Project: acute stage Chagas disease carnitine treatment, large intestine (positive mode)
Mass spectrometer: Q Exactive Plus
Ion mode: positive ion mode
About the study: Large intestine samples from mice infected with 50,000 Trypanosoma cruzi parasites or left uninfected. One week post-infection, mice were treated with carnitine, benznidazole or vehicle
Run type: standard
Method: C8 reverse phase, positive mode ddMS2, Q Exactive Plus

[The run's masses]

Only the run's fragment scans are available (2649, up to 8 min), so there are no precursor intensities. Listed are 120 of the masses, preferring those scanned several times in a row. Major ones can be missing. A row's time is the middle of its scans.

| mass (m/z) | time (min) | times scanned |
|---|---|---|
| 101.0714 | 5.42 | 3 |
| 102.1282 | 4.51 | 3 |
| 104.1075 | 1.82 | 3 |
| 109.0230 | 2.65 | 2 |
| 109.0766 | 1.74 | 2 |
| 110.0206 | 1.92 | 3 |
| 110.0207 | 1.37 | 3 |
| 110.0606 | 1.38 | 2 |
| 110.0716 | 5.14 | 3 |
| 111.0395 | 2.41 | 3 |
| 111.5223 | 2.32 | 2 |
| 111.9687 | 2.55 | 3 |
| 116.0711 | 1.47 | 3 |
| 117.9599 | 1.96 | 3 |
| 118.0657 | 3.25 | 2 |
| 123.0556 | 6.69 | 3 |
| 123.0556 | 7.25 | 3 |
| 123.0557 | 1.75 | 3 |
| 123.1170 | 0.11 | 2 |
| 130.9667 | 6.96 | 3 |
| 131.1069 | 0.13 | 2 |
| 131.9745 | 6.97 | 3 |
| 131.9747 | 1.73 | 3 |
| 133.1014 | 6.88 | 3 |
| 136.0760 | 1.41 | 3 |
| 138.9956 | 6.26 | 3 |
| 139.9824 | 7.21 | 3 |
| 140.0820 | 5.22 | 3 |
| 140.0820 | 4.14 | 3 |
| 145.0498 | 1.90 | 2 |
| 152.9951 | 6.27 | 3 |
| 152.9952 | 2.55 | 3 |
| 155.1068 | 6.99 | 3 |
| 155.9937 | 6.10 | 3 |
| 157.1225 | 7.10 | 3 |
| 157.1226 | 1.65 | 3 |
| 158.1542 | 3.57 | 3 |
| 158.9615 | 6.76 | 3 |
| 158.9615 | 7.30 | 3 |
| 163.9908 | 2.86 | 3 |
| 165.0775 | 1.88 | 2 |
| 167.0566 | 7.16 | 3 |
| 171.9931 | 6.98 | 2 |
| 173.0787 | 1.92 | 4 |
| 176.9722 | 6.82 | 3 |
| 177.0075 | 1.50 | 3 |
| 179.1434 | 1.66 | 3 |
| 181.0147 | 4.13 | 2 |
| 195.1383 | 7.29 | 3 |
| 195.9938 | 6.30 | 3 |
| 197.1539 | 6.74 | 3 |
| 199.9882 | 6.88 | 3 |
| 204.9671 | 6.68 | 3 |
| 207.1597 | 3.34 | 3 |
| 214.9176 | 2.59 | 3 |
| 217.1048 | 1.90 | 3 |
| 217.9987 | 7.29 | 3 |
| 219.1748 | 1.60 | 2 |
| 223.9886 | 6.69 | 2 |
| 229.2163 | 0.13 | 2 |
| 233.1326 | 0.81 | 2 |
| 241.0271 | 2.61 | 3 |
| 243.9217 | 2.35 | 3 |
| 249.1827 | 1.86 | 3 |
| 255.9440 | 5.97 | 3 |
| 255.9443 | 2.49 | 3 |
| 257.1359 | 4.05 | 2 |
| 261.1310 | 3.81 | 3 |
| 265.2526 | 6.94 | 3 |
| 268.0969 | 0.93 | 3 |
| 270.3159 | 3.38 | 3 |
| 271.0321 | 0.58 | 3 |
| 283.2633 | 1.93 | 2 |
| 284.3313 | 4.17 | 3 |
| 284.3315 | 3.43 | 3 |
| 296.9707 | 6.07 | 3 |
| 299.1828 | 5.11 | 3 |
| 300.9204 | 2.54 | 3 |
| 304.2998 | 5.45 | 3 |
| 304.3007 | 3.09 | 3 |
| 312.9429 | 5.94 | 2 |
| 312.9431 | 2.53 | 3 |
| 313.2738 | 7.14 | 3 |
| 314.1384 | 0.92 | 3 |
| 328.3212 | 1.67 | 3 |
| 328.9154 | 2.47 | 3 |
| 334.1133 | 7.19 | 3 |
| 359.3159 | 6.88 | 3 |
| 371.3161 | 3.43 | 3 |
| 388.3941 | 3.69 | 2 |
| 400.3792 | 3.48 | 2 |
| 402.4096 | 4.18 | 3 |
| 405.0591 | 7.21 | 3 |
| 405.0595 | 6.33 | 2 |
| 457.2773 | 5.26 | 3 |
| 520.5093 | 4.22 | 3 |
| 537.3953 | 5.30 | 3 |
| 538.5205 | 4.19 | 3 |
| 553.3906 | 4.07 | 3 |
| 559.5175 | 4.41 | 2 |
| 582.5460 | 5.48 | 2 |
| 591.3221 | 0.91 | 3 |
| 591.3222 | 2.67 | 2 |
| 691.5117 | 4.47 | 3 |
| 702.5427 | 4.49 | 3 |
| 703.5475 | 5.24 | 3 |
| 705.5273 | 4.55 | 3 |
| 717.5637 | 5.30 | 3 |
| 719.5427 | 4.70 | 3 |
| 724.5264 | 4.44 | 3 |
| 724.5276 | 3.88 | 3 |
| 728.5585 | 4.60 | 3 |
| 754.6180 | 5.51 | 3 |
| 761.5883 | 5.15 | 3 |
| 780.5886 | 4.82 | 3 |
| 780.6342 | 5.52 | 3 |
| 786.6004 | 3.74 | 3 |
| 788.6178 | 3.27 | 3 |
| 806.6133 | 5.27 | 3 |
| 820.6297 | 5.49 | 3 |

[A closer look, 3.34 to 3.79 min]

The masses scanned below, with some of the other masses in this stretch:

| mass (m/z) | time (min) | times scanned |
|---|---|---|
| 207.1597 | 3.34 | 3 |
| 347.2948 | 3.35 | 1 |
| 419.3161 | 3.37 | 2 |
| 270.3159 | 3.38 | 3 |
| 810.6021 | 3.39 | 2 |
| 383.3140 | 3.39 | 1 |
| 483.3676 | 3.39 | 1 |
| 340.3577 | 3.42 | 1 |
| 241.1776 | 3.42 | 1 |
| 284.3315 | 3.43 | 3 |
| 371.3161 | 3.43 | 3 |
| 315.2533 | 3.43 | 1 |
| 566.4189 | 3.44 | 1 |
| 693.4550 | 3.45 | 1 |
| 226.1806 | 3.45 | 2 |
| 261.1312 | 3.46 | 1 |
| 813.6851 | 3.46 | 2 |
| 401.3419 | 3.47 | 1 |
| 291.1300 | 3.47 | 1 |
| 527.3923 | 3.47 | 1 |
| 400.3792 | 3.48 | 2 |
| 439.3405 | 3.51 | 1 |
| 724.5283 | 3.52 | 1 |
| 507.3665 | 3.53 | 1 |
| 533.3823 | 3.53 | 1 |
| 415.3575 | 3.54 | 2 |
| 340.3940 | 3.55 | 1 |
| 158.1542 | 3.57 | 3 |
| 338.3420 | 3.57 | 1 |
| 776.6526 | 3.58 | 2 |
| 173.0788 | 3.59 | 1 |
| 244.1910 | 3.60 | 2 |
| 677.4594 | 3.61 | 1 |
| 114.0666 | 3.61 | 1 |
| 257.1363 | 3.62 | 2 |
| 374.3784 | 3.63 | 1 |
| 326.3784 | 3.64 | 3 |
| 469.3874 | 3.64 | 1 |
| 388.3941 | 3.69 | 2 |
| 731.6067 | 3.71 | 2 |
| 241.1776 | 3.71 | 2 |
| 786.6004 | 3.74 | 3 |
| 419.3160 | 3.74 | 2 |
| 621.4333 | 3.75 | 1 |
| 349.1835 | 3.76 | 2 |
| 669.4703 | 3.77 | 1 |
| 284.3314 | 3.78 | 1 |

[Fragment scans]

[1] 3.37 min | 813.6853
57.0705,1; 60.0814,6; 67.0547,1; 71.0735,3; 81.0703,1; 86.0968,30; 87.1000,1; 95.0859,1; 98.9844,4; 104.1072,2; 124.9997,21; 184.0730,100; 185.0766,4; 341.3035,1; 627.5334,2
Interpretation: sphingomyelin; SM 42:2;O2; C47H93N2O6P; [M+H]+. Only the total of carbons and double bonds is known.
Assigned peaks: 60.0814 = C3H10N+; 86.0968 = C5H12N+; 124.9997 = C2H6O4P+; 184.0730 = C5H15NO4P+

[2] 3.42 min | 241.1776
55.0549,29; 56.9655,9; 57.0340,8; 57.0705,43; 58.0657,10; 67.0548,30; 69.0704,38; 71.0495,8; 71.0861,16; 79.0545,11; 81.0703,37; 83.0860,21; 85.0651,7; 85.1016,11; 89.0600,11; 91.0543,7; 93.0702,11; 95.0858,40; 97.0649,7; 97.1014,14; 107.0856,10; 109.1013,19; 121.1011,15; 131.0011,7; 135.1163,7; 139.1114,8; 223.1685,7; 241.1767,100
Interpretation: Precursor loses H2O to 223.1685. Low-mass fragments fit 135.1163 C10H15+, 89.0600 C4H9O2+, 85.1016 C6H13+, 71.0861 C5H11+, 57.0705 C4H9+. Often a marker: 89.0600 (polyethylene glycol unit); isomers are possible. No formula scored well. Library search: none.

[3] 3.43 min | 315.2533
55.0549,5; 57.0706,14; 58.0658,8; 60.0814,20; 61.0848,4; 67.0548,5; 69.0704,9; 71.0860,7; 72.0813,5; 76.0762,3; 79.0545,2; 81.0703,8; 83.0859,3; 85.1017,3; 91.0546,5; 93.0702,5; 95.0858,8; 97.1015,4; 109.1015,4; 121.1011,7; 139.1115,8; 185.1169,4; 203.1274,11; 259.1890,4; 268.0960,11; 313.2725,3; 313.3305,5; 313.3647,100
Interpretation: The ion is C18H35O4+. Much of the strong signal is not assigned to this ion.

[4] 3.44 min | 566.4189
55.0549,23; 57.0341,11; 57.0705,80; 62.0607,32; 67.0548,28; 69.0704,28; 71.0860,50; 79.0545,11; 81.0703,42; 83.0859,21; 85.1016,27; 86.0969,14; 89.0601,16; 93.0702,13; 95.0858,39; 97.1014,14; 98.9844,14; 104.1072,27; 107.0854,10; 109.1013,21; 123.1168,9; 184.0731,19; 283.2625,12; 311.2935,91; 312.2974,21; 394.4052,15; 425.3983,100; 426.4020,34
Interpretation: The ion is C29H61NO7P+. Estimated probability 1.00. Class: Glycerophospholipids.
Assigned peaks: 55.0549 = C4H7+; 57.0341 = C3H5O+; 57.0705 = C4H9+; 62.0607 = C2H8NO+; 67.0548 = C5H7+; 69.0704 = C5H9+; 71.0860 = C5H11+; 79.0545 = C6H7+; 81.0703 = C6H9+; 83.0859 = C6H11+; 85.1016 = C6H13+; 86.0969 = C5H12N+; 93.0702 = C7H9+; 95.0858 = C7H11+; 97.1014 = C7H13+; 98.9844 = H4O4P+; 104.1072 = C5H14NO+; 107.0854 = C8H11+; 109.1013 = C8H13+; 123.1168 = C9H15+; 184.0731 = C5H15NO4P+; 283.2625 = C18H35O2+; 394.4052 = C26H52NO+; 425.3983 = C27H53O3+

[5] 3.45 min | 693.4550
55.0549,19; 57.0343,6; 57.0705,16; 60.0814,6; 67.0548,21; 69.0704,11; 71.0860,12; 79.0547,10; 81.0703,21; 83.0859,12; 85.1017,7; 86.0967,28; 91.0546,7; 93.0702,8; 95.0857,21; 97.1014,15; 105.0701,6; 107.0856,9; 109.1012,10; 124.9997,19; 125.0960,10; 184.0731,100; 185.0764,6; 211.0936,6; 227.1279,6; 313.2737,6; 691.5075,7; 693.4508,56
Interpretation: Low-mass fragments fit 109.1012 C8H13+, 107.0856 C8H11+, 105.0701 C8H9+, 97.1014 C7H13+, 95.0857 C7H11+, 93.0702 C7H9+, 91.0546 C7H7+, 86.0967 C5H12N+, 85.1017 C6H13+, 83.0859 C6H11+, 81.0703 C6H9+, 79.0547 C6H7+, 71.0860 C5H11+, 69.0704 C5H9+, 67.0548 C5H7+, 60.0814 C3H10N+, 57.0705 C4H9+, 57.0343 C3H5O+, 55.0549 C4H7+. No formula scored well. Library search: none.

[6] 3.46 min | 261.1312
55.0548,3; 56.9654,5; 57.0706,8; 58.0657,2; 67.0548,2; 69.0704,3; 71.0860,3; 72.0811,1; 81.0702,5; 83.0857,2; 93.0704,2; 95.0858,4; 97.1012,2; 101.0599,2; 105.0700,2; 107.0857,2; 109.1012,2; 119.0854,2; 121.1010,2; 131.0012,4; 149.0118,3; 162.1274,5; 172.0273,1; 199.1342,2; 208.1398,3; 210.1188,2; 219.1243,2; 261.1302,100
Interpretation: Low-mass fragments fit 121.1010 C9H13+, 119.0854 C9H11+, 109.1012 C8H13+, 107.0857 C8H11+, 105.0700 C8H9+, 97.1012 C7H13+, 95.0858 C7H11+, 93.0704 C7H9+, 83.0857 C6H11+, 81.0702 C6H9+, 72.0811 C4H10N+, 71.0860 C5H11+, 69.0704 C5H9+, 67.0548 C5H7+, 58.0657 C3H8N+, 57.0706 C4H9+, 55.0548 C4H7+. No formula scored well. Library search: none.

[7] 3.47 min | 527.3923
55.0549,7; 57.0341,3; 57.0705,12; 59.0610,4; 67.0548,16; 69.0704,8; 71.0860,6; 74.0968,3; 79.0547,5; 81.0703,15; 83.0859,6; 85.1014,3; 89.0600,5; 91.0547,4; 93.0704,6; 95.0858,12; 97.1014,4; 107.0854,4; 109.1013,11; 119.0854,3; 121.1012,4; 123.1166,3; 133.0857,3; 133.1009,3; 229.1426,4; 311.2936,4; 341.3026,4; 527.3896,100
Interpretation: Low-mass fragments fit 133.1009 C10H13+, 123.1166 C9H15+, 121.1012 C9H13+, 119.0854 C9H11+, 109.1013 C8H13+, 107.0854 C8H11+, 97.1014 C7H13+, 95.0858 C7H11+, 93.0704 C7H9+, 91.0547 C7H7+, 89.0600 C4H9O2+, 85.1014 C6H13+, 83.0859 C6H11+, 81.0703 C6H9+, 79.0547 C6H7+, 74.0968 C4H12N+, 71.0860 C5H11+, 69.0704 C5H9+, 67.0548 C5H7+, 59.0610 C2H7N2+, 57.0705 C4H9+, 57.0341 C3H5O+, 55.0549 C4H7+. Often a marker: 91.0547 (benzyl or tropylium), 89.0600 (polyethylene glycol unit); isomers are possible. No formula scored well. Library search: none.

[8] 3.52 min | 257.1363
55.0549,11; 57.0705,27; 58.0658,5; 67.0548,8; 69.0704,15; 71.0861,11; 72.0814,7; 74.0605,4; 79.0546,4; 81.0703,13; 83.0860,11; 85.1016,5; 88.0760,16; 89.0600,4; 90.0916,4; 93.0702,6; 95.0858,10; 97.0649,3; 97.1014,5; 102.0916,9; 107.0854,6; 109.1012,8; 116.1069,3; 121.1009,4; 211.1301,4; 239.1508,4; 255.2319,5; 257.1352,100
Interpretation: Ion formula probably C11H22NaO5+. Estimated probability 0.77.
Assigned peaks: 55.0549 = C4H7+; 57.0705 = C4H9+; 67.0548 = C5H7+; 69.0704 = C5H9+; 71.0861 = C5H11+; 79.0546 = C6H7+; 81.0703 = C6H9+; 83.0860 = C6H11+; 85.1016 = C6H13+; 89.0600 = C4H9O2+; 93.0702 = C7H9+; 95.0858 = C7H11+; 97.0649 = C6H9O+; 97.1014 = C7H13+; 107.0854 = C8H11+; 109.1012 = C8H13+; 121.1009 = C9H13+; 211.1301 = C10H20NaO3+; 257.1352 = precursor

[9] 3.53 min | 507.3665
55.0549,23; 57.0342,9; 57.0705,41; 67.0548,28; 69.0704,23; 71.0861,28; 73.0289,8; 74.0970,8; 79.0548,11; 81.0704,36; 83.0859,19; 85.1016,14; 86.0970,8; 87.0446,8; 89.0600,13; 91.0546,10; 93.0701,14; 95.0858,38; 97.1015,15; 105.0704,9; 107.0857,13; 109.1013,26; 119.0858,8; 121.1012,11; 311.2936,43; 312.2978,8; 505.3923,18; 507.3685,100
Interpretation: Low-mass fragments fit 121.1012 C9H13+, 119.0858 C9H11+, 109.1013 C8H13+, 107.0857 C8H11+, 105.0704 C8H9+, 97.1015 C7H13+, 95.0858 C7H11+, 93.0701 C7H9+, 91.0546 C7H7+, 89.0600 C4H9O2+, 87.0446 C4H7O2+, 86.0970 C5H12N+, 85.1016 C6H13+, 83.0859 C6H11+, 81.0704 C6H9+, 79.0548 C6H7+, 74.0970 C4H12N+, 73.0289 C3H5O2+, 71.0861 C5H11+, 69.0704 C5H9+, 67.0548 C5H7+, 57.0705 C4H9+, 57.0342 C3H5O+, 55.0549 C4H7+. Often a marker: 91.0546 (benzyl or tropylium), 89.0600 (polyethylene glycol unit), 86.0970 (leucine or isoleucine immonium); isomers are possible. No formula scored well. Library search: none.

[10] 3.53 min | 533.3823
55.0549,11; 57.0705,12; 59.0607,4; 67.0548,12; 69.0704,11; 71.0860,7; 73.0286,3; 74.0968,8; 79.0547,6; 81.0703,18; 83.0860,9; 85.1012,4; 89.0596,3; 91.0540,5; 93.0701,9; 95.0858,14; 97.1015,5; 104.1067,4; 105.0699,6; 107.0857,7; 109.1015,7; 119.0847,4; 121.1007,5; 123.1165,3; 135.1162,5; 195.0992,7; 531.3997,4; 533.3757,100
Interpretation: Low-mass fragments fit 123.1165 C9H15+, 121.1007 C9H13+, 109.1015 C8H13+, 107.0857 C8H11+, 105.0699 C8H9+, 104.1067 C5H14NO+, 97.1015 C7H13+, 95.0858 C7H11+, 93.0701 C7H9+, 91.0540 C7H7+, 89.0596 C4H9O2+, 85.1012 C6H13+, 83.0860 C6H11+, 81.0703 C6H9+, 79.0547 C6H7+, 74.0968 C4H12N+, 73.0286 C3H5O2+, 71.0860 C5H11+, 69.0704 C5H9+, 67.0548 C5H7+, 59.0607 C2H7N2+, 57.0705 C4H9+, 55.0549 C4H7+. Often a marker: 104.1067 (choline), 91.0540 (benzyl or tropylium), 89.0596 (polyethylene glycol unit); isomers are possible. No formula scored well. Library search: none.

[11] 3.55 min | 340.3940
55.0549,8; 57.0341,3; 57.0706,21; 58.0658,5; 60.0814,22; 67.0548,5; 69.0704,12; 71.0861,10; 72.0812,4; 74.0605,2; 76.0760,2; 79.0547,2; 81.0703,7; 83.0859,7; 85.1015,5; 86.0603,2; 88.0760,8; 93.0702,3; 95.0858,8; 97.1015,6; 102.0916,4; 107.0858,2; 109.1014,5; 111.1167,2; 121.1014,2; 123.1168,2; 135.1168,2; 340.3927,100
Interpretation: Formula candidates: C23H50N+ 0.82. If C23H50N+: assigned ions: 111.1167 C8H15+, 97.1015 C7H13+, 85.1015 C6H13+, 83.0859 C6H11+, 72.0812 C4H10N+, 71.0861 C5H11+, 69.0704 C5H9+, 60.0814 C3H10N+, 58.0658 C3H8N+, 57.0706 C4H9+, 55.0549 C4H7+. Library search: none.

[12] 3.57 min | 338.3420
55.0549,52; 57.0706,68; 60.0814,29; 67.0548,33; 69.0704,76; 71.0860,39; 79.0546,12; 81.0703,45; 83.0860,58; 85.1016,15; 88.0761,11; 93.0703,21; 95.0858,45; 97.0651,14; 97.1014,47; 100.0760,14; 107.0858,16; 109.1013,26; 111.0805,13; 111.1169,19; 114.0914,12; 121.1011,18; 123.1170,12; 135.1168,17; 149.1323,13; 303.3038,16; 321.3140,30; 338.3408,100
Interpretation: Likely formula C22H43NO ([M+H]+, ion C22H44NO+). Estimated probability 0.96. Class: Fatty Acyls.
Assigned peaks: 55.0549 = C4H7+; 57.0706 = C4H9+; 60.0814 = C3H10N+; 67.0548 = C5H7+; 69.0704 = C5H9+; 71.0860 = C5H11+; 79.0546 = C6H7+; 81.0703 = C6H9+; 83.0860 = C6H11+; 85.1016 = C6H13+; 88.0761 = C4H10NO+; 93.0703 = C7H9+; 95.0858 = C7H11+; 97.0651 = C6H9O+; 97.1014 = C7H13+; 100.0760 = C5H10NO+; 107.0858 = C8H11+; 109.1013 = C8H13+; 111.0805 = C7H11O+; 111.1169 = C8H15+; 114.0914 = C6H12NO+; 121.1011 = C9H13+; 123.1170 = C9H15+; 135.1168 = C10H15+; 149.1323 = C11H17+; 303.3038 = C22H39+; 338.3408 = precursor

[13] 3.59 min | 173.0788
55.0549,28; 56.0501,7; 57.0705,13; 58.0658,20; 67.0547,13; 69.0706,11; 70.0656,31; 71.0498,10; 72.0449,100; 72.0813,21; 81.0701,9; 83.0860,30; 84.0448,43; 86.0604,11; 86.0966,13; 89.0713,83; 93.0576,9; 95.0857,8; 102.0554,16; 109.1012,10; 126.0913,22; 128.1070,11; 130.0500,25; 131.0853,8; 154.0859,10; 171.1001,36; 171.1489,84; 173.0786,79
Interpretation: Low-mass fragments fit 130.0500 C5H8NO3+, 102.0554 C4H8NO2+, 70.0656 C4H8N+, 57.0705 C4H9+, 56.0501 C3H6N+. Often a marker: 70.0656 (proline immonium); isomers are possible. No formula scored well. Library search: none.

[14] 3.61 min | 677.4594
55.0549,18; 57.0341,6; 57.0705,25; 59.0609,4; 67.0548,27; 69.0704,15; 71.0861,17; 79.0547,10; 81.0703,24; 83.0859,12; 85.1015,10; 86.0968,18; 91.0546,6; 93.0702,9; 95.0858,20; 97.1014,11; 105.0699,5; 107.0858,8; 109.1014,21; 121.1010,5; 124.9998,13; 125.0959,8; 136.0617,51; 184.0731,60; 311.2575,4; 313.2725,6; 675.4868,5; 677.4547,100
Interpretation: Low-mass fragments fit 121.1010 C9H13+, 109.1014 C8H13+, 107.0858 C8H11+, 105.0699 C8H9+, 97.1014 C7H13+, 95.0858 C7H11+, 93.0702 C7H9+, 91.0546 C7H7+, 86.0968 C5H12N+, 85.1015 C6H13+, 83.0859 C6H11+, 81.0703 C6H9+, 79.0547 C6H7+, 71.0861 C5H11+, 69.0704 C5H9+, 67.0548 C5H7+, 59.0609 C2H7N2+, 57.0705 C4H9+, 57.0341 C3H5O+, 55.0549 C4H7+. No formula scored well. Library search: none.

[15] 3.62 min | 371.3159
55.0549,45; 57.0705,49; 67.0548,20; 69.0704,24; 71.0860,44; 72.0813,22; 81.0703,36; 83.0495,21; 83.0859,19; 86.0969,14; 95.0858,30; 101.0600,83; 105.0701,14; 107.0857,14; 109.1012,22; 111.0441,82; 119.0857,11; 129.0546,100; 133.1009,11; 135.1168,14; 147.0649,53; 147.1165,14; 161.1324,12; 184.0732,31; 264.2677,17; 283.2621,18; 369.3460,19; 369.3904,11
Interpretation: Low-mass fragments fit 161.1324 C12H17+, 147.1165 C11H15+, 135.1168 C10H15+, 133.1009 C10H13+, 119.0857 C9H11+, 111.0441 C6H7O2+, 109.1012 C8H13+, 107.0857 C8H11+, 105.0701 C8H9+, 101.0600 C5H9O2+, 95.0858 C7H11+, 86.0969 C5H12N+, 83.0859 C6H11+, 83.0495 C5H7O+, 81.0703 C6H9+, 72.0813 C4H10N+, 71.0860 C5H11+, 69.0704 C5H9+, 67.0548 C5H7+, 57.0705 C4H9+, 55.0549 C4H7+. No formula scored well. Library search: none.

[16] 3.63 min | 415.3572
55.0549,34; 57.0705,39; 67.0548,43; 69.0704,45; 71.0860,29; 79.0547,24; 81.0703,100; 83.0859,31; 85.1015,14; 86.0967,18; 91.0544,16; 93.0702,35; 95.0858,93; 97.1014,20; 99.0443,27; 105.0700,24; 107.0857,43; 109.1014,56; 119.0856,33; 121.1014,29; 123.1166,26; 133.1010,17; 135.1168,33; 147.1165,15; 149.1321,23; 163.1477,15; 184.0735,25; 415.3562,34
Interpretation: Precursor ion composition C28H47O2+; no structure assigned.
Assigned peaks: 55.0549 = C4H7+; 57.0705 = C4H9+; 67.0548 = C5H7+; 69.0704 = C5H9+; 71.0860 = C5H11+; 79.0547 = C6H7+; 81.0703 = C6H9+; 83.0859 = C6H11+; 85.1015 = C6H13+; 91.0544 = C7H7+; 93.0702 = C7H9+; 95.0858 = C7H11+; 97.1014 = C7H13+; 99.0443 = C5H7O2+; 105.0700 = C8H9+; 107.0857 = C8H11+; 109.1014 = C8H13+; 119.0856 = C9H11+; 121.1014 = C9H13+; 123.1166 = C9H15+; 133.1010 = C10H13+; 135.1168 = C10H15+; 147.1165 = C11H15+; 149.1321 = C11H17+; 163.1477 = C12H19+; 415.3562 = precursor

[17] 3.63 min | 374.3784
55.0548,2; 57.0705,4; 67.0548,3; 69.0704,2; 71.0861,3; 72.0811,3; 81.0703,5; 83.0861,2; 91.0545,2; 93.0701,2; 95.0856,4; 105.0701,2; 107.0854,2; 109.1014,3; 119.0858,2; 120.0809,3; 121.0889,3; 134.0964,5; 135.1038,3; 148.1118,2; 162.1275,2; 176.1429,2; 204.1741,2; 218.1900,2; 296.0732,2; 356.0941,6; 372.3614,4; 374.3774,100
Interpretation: Low-mass fragments fit 162.1275 C11H16N+, 148.1118 C10H14N+, 134.0964 C9H12N+, 120.0809 C8H10N+, 119.0858 C9H11+, 109.1014 C8H13+, 107.0854 C8H11+, 105.0701 C8H9+, 95.0856 C7H11+, 93.0701 C7H9+, 91.0545 C7H7+, 83.0861 C6H11+, 81.0703 C6H9+, 72.0811 C4H10N+, 71.0861 C5H11+, 69.0704 C5H9+, 67.0548 C5H7+, 57.0705 C4H9+, 55.0548 C4H7+. Often a marker: 120.0809 (phenylalanine immonium), 91.0545 (benzyl or tropylium); isomers are possible. No formula scored well. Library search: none.

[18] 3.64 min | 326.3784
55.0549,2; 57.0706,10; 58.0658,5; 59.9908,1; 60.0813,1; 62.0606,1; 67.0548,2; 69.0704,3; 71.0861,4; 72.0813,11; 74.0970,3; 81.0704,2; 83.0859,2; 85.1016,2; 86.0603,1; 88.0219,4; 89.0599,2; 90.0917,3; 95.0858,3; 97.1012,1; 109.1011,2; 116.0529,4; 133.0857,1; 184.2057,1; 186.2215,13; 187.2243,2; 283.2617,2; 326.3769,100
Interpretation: The ion is C22H48N+. Estimated probability 0.90. Class: Organonitrogen compounds.
Assigned peaks: 55.0549 = C4H7+; 57.0706 = C4H9+; 58.0658 = C3H8N+; 60.0813 = C3H10N+; 69.0704 = C5H9+; 71.0861 = C5H11+; 72.0813 = C4H10N+; 74.0970 = C4H12N+; 83.0859 = C6H11+; 85.1016 = C6H13+; 97.1012 = C7H13+; 184.2057 = C12H26N+; 186.2215 = C12H28N+; 326.3769 = precursor

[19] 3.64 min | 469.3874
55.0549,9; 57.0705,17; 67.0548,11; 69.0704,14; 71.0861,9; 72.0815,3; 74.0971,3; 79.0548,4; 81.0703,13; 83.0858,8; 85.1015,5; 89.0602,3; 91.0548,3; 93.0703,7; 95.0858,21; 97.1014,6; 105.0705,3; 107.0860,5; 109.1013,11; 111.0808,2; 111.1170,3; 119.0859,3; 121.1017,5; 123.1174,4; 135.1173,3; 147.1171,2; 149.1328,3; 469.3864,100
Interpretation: Low-mass fragments fit 149.1328 C11H17+, 147.1171 C11H15+, 135.1173 C10H15+, 123.1174 C9H15+, 121.1017 C9H13+, 119.0859 C9H11+, 111.1170 C8H15+, 111.0808 C7H11O+, 109.1013 C8H13+, 107.0860 C8H11+, 105.0705 C8H9+, 97.1014 C7H13+, 95.0858 C7H11+, 93.0703 C7H9+, 91.0548 C7H7+, 89.0602 C4H9O2+, 85.1015 C6H13+, 83.0858 C6H11+, 81.0703 C6H9+, 79.0548 C6H7+, 74.0971 C4H12N+, 72.0815 C4H10N+, 71.0861 C5H11+, 69.0704 C5H9+, 67.0548 C5H7+, 57.0705 C4H9+, 55.0549 C4H7+. No formula scored well. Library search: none.

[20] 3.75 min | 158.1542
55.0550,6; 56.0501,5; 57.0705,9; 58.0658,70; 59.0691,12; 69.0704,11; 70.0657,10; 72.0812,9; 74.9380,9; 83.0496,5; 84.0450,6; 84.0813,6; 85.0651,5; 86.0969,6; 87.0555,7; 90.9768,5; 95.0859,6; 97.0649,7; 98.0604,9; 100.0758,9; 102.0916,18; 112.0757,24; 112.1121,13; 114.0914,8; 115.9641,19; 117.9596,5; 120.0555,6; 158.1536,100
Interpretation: Likely formula C9H19NO ([M+H]+, ion C9H20NO+). Estimated probability 0.75.
Assigned peaks: 55.0550 = C4H7+; 56.0501 = C3H6N+; 57.0705 = C4H9+; 58.0658 = C3H8N+; 69.0704 = C5H9+; 70.0657 = C4H8N+; 72.0812 = C4H10N+; 83.0496 = C5H7O+; 84.0813 = C5H10N+; 85.0651 = C5H9O+; 86.0969 = C5H12N+; 95.0859 = C7H11+; 100.0758 = C5H10NO+; 102.0916 = C5H12NO+; 112.1121 = C7H14N+; 114.0914 = C6H12NO+; 158.1536 = precursor
Candidates for C9H19NO [M+H]+, with the chance of each: 2,2,6,6-Tetramethyl-4-piperidinol, CC1(C)CC(O)CC(C)(C)N1 35%; 2-ethyl-4,4,6-trimethyl-1,3-oxazinane, CCC1NC(C)(C)CC(C)O1 4%; none of these 61%

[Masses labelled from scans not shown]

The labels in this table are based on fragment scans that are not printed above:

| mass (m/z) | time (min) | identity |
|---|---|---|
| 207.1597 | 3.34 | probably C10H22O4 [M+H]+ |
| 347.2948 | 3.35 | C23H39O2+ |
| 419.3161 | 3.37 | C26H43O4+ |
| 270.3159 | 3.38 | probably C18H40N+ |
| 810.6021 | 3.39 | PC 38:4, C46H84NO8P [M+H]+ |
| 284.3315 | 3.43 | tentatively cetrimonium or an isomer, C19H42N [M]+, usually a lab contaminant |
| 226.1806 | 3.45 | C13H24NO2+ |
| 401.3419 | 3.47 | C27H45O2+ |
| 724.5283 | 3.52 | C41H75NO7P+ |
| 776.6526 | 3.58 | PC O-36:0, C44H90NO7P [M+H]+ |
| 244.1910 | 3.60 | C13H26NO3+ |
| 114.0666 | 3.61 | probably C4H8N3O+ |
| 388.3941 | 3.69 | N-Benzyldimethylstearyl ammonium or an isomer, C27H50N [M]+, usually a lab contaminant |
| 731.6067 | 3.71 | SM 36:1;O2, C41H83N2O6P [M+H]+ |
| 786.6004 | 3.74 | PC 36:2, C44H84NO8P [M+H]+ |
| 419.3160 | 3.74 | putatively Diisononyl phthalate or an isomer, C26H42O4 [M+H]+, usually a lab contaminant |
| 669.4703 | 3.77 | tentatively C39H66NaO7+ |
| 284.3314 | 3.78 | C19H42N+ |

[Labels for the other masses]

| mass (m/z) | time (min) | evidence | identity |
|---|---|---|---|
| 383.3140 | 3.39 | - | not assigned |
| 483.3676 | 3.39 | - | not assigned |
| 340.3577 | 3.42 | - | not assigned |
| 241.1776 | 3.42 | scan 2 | not assigned |
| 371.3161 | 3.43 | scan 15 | not assigned |
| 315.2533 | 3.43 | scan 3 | probably C18H35O4+ (the spectrum may be mixed) |
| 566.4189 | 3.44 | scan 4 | C29H61NO7P+ |
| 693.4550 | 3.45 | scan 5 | not assigned |
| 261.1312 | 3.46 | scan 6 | not assigned |
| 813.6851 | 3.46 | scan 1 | SM 42:2;O2, C47H93N2O6P [M+H]+ |
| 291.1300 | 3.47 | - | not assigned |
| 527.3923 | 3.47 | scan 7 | not assigned |
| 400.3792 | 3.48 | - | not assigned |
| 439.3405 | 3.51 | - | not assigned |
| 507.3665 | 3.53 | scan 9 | not assigned |
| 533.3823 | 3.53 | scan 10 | not assigned |
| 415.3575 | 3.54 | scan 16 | C28H47O2+ |
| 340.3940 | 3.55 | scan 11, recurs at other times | not assigned (perhaps background, or a peak's tail) |
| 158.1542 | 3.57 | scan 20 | probably C9H19NO [M+H]+ |
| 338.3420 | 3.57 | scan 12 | probably C22H43NO [M+H]+ |
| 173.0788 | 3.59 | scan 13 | not assigned |
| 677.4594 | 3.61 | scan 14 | not assigned |
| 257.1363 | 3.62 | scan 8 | tentatively C11H22NaO5+ |
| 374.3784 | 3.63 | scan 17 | not assigned |
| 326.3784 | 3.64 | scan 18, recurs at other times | C22H48N+ (perhaps background, or a peak's tail) |
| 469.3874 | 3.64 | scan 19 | not assigned |
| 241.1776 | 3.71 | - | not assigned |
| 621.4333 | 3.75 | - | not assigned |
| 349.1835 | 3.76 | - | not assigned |